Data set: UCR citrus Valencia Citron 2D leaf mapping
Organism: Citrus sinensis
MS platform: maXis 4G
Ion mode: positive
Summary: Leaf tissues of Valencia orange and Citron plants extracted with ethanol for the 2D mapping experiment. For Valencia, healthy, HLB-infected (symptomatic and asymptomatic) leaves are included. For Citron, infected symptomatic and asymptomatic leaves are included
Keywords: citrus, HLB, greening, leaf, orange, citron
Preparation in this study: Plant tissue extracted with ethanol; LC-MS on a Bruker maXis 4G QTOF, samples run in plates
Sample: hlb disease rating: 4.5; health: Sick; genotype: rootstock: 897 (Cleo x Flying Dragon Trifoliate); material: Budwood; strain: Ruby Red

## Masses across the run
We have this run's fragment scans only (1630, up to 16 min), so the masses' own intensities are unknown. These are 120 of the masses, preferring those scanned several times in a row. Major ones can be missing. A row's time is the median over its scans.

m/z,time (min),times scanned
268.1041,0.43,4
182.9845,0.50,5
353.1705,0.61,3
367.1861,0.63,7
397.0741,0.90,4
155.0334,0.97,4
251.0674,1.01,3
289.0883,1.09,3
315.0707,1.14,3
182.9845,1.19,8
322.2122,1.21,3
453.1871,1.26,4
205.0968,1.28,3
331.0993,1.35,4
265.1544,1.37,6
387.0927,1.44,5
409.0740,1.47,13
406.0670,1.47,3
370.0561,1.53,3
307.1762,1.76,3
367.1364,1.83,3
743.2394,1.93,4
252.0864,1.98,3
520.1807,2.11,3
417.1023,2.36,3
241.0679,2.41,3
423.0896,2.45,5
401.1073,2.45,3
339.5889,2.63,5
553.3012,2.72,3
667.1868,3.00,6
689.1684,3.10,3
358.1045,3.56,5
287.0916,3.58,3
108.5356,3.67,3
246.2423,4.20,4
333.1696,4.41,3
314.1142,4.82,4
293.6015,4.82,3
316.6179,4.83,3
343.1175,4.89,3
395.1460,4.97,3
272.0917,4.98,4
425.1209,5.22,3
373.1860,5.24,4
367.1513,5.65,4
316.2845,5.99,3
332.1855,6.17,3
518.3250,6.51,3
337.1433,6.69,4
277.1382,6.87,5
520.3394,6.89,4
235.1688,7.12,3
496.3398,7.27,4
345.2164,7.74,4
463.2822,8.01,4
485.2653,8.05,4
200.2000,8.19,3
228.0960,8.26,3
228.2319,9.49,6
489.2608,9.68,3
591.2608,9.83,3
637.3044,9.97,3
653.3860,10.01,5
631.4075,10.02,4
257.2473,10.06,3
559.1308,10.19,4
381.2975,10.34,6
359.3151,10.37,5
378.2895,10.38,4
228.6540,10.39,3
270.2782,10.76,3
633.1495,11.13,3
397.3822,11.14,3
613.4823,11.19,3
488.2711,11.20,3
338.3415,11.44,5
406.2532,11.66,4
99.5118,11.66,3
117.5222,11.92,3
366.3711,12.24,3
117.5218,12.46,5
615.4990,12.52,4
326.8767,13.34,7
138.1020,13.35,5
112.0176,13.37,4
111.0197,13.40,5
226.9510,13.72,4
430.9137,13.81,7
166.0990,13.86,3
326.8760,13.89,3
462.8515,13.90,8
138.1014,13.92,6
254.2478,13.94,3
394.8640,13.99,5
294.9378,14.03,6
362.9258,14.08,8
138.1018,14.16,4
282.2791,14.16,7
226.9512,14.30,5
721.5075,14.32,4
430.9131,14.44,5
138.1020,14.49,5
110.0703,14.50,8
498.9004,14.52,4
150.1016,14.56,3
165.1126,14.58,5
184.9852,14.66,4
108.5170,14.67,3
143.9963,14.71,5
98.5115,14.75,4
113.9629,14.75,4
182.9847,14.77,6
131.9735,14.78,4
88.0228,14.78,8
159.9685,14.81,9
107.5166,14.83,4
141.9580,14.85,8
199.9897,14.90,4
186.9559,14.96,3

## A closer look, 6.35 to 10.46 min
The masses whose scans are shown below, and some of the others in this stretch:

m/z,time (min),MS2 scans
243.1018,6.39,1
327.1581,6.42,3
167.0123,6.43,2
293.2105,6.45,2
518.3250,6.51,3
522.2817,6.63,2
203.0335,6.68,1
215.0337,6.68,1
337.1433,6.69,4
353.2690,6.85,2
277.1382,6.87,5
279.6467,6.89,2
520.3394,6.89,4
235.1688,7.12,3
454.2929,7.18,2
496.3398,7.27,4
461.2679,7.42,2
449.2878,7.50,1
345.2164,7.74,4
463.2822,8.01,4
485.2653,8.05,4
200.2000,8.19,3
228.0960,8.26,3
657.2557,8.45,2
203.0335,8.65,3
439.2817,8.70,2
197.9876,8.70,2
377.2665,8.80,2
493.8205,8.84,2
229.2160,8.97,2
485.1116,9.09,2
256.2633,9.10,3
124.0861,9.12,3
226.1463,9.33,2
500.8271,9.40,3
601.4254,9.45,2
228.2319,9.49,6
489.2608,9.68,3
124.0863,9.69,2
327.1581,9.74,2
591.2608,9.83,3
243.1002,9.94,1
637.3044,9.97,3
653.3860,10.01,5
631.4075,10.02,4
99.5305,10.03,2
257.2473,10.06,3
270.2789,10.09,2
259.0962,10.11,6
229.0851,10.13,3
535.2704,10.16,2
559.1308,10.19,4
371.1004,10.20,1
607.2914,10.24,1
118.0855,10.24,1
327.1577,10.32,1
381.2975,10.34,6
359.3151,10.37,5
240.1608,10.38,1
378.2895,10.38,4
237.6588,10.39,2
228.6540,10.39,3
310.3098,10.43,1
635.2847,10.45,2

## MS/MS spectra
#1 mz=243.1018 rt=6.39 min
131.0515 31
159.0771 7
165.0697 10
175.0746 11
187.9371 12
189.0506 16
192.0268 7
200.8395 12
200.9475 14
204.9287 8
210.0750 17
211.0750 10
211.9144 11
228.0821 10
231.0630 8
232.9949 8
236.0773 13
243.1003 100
The ion is C15H15O3+. This scan alone may not settle the call.

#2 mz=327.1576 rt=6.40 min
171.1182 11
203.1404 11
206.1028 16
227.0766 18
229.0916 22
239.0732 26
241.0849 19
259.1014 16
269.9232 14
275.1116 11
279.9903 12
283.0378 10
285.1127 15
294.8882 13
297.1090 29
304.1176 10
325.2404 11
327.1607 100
Tentative composition C20H23O4+. This scan alone may not settle the call.

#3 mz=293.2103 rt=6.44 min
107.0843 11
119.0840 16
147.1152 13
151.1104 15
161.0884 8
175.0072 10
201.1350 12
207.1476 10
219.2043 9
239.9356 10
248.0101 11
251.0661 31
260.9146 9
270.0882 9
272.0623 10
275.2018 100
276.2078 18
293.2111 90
The ion is C18H29O3+.

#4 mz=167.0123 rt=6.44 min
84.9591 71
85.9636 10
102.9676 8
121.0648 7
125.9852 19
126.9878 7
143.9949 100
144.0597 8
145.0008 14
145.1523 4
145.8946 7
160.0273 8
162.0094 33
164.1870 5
Reads as calcium adduct ion (CaC5H7N2O2+). This scan alone may not settle the call.

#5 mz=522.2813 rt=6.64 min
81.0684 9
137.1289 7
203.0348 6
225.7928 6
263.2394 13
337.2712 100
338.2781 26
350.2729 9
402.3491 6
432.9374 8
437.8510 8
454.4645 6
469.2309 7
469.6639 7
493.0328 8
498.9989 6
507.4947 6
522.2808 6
A weak lead: LPS 18:2, C24H44NO9P, [M+H]+.
Peak assignments:
81.0684 = C6H9+
337.2712 = C21H37O3+ (C3H8NO6P lost)
338.2781 = C17H41NO3P+ (C7H4O6 lost)
469.2309 = C24H38O7P+ (2 H2O + NH3 lost)
522.2808 = C24H45NO9P+ precursor

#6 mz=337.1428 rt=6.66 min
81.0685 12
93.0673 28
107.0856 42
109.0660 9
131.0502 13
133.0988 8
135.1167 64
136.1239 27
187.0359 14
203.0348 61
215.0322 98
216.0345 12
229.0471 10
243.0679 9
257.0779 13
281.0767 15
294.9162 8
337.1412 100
Tentative composition C21H21O4+. This scan alone may not settle the call.
Peak assignments:
81.0685 = C6H9+
107.0856 = C8H11+
135.1167 = C10H15+
215.0322 = C12H7O4+ (C9H14 lost)
229.0471 = C13H9O4+ (C8H12 lost)
257.0779 = C15H13O4+ (C6H8 lost)
337.1412 = C21H21O4+ precursor

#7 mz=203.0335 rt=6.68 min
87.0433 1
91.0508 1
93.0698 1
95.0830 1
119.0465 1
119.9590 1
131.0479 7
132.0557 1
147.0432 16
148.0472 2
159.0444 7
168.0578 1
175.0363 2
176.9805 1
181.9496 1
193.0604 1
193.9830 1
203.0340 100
C11H7O4+; most likely C11H6O4 as [M+H]+. No structure assigned. This scan alone may not settle the call.
Peak assignments:
131.0479 = C9H7O+ (C2O3 lost)
147.0432 = C9H7O2+ (C2O2 lost)
159.0444 = C10H7O2+ (CO2 lost)
203.0340 = C11H7O4+ precursor
Structure candidates for C11H6O4 [M+H]+, most likely first:
Bergaptol, O=c1ccc2c(O)c3ccoc3cc2o1 (9%)
Isobergaptol, O=c1ccc2c(O)cc3occc3c2o1 (8%)
O=c1ccc2cc3c(cc2o1)OC1OC31 (6%)
Heratomol, O=c1ccc2cc(O)c3occc3c2o1 (3%)
other (74%)

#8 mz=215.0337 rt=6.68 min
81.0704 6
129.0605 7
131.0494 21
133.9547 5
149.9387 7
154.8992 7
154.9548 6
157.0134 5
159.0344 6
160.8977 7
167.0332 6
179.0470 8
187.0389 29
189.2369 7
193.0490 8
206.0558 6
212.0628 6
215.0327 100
Tentative composition C12H7O4+.

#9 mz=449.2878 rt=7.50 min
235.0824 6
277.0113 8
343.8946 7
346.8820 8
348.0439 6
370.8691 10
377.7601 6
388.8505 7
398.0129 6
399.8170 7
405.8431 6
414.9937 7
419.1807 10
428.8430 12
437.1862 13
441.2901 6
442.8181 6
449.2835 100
The ion is C24H42NaO6+. This ion alone may not settle the call.

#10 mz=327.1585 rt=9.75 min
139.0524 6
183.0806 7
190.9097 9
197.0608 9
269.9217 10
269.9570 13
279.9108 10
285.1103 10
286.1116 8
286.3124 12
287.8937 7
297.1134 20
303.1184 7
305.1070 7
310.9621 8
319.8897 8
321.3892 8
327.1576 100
Tentative composition C20H23O4+.

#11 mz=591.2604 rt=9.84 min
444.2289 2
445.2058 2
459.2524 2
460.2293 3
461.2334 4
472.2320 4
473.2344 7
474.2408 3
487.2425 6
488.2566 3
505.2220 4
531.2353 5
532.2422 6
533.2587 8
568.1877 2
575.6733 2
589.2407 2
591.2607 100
Mass differences fit C2H4O2 to 531.2353.

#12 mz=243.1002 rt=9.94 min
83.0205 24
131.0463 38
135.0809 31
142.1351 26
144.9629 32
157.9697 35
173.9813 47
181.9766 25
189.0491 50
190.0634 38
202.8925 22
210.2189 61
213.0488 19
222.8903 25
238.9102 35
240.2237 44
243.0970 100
The ion is C15H15O3+. This scan alone may not settle the call.

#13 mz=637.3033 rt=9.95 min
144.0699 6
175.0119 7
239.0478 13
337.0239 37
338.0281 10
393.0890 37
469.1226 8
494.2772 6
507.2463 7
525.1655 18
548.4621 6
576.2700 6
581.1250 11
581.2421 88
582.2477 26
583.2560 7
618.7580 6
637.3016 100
Tentative composition C23H46N6NaO13+. This scan alone may not settle the call.

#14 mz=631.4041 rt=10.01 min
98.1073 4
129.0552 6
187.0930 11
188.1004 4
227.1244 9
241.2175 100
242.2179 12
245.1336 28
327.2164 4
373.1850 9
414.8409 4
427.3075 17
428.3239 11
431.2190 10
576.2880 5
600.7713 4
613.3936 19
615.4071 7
Tentative composition C33H59O11+. This ion alone may not settle the call.

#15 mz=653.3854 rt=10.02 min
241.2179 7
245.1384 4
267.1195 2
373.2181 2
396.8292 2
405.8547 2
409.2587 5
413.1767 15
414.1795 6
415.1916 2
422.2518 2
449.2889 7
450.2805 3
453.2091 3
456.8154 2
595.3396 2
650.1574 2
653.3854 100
C33H58NaO11+; most likely C33H58O11 as [M+Na]+. No structure assigned. This scan alone may not settle the call.
Peak assignments:
245.1384 = C12H21O5+
409.2587 = C23H37O6+
453.2091 = C21H34NaO9+
653.3854 = C33H58NaO11+ precursor

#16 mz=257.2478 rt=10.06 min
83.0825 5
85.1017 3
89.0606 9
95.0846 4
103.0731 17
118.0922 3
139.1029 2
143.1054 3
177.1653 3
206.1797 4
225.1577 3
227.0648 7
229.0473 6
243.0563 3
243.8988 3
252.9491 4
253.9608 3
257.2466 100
Tentative composition C16H33O2+.

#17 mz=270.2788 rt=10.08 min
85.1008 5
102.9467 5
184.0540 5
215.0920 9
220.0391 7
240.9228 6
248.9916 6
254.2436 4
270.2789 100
Tentative composition C17H36NO+. This scan alone may not settle the call.

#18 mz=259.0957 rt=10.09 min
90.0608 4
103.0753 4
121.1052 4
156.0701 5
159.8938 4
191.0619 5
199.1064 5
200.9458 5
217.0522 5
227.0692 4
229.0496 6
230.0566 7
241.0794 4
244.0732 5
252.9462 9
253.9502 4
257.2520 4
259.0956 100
The ion is C15H15O4+. This scan alone may not settle the call.

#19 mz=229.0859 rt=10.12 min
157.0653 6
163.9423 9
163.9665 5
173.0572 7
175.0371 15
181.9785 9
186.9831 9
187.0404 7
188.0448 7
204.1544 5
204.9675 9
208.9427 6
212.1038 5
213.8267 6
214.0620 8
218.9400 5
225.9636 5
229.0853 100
The ion is C14H13O3+.

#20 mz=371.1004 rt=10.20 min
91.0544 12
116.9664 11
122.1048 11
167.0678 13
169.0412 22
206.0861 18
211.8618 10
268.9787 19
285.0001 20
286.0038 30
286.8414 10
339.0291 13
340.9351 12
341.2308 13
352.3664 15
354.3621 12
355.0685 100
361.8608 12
Reads as siloxane background ion. This scan alone may not settle the call.

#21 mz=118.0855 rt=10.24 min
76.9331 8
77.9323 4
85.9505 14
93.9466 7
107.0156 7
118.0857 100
The ion is C5H12NO2+. This scan alone may not settle the call.

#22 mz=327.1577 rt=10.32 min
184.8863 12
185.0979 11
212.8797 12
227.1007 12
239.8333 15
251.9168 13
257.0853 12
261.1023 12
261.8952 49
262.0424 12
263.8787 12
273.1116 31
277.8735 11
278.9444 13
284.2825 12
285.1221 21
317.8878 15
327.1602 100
Tentative composition C20H23O4+. This scan alone may not settle the call. Much of the strong signal is not assigned to this ion.

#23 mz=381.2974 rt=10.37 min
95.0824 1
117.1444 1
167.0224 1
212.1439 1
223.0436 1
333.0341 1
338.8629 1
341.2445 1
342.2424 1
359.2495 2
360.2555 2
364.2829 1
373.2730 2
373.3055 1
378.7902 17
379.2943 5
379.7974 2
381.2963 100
The ion is C21H42NaO4+. This ion alone may not settle the call.

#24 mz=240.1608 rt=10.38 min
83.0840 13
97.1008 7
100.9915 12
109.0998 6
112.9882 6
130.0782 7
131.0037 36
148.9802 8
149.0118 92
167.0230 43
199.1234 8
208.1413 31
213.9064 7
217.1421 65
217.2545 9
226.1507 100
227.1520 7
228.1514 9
Low-mass fragments fit 97.1008 C7H13+.

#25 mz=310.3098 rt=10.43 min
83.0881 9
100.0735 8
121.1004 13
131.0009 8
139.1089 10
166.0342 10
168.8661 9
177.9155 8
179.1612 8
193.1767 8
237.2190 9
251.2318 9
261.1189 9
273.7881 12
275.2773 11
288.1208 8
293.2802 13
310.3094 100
Tentative composition C20H40NO+.

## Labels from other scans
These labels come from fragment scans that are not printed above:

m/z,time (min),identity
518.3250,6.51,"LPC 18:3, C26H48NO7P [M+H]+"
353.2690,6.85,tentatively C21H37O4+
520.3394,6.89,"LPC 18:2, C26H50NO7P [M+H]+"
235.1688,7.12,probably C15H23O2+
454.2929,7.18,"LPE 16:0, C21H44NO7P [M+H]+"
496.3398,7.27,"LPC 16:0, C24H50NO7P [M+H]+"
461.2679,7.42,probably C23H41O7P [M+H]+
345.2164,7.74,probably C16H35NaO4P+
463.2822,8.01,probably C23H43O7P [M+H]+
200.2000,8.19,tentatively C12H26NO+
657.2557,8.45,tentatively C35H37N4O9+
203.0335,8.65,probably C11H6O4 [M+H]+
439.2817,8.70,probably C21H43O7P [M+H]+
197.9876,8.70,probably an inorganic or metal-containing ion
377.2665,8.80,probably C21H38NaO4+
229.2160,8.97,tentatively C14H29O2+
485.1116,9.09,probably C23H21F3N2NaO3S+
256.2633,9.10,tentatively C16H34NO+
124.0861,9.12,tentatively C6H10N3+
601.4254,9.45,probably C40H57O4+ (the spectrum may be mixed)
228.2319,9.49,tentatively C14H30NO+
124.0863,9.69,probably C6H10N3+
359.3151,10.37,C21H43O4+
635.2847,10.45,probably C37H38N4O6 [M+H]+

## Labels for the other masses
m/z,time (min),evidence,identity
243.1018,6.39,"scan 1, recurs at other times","probably C15H15O3+ (perhaps background, or a peak's tail)"
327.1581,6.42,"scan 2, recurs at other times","tentatively C20H23O4+ (perhaps background, or a peak's tail)"
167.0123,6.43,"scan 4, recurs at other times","probably a calcium adduct ion (perhaps background, or a peak's tail)"
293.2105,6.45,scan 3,probably C18H29O3+
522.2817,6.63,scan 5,"tentatively LPS 18:2, C24H44NO9P [M+H]+"
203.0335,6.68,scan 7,probably C11H6O4 [M+H]+
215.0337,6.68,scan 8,tentatively C12H7O4+
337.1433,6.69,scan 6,tentatively C21H21O4+
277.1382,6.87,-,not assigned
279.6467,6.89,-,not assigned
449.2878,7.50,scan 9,probably C24H42NaO6+
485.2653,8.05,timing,probably [M+Na]+ of the molecule that gives 463.2822 (C23H43O7P)
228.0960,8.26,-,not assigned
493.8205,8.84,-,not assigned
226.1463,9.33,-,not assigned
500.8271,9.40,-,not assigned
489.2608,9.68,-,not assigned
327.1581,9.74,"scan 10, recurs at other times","tentatively C20H23O4+ (perhaps background, or a peak's tail)"
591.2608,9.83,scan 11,not assigned
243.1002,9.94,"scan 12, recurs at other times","probably C15H15O3+ (perhaps background, or a peak's tail)"
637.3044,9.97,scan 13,tentatively C23H46N6NaO13+
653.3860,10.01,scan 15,probably C33H58O11 [M+Na]+
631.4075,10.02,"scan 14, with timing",probably [M+H]+ of the molecule that gives 653.3860 (C33H58O11)
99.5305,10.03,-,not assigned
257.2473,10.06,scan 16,tentatively C16H33O2+
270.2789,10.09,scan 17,tentatively C17H36NO+
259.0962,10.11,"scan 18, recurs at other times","probably C15H15O4+ (perhaps background, or a peak's tail)"
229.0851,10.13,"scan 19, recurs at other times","probably C14H13O3+ (perhaps background, or a peak's tail)"
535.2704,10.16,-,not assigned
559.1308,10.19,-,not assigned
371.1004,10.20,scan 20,probably a siloxane background ion
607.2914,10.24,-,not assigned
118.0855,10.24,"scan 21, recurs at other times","probably C5H12NO2+ (perhaps background, or a peak's tail)"
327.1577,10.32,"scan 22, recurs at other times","tentatively C20H23O4+ (the spectrum may be mixed) (perhaps background, or a peak's tail)"
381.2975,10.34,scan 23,probably C21H42NaO4+
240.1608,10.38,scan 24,not assigned
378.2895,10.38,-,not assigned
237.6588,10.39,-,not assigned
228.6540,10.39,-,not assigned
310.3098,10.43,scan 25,tentatively C20H40NO+

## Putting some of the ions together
- At 8.01 min, 2 masses probably come from one molecule, C23H43O7P: 463.2822 [M+H]+ and 485.2653 [M+Na]+.
- At 10.01 min, 2 masses probably come from one molecule, C33H58O11: 653.3860 [M+Na]+ and 631.4075 [M+H]+.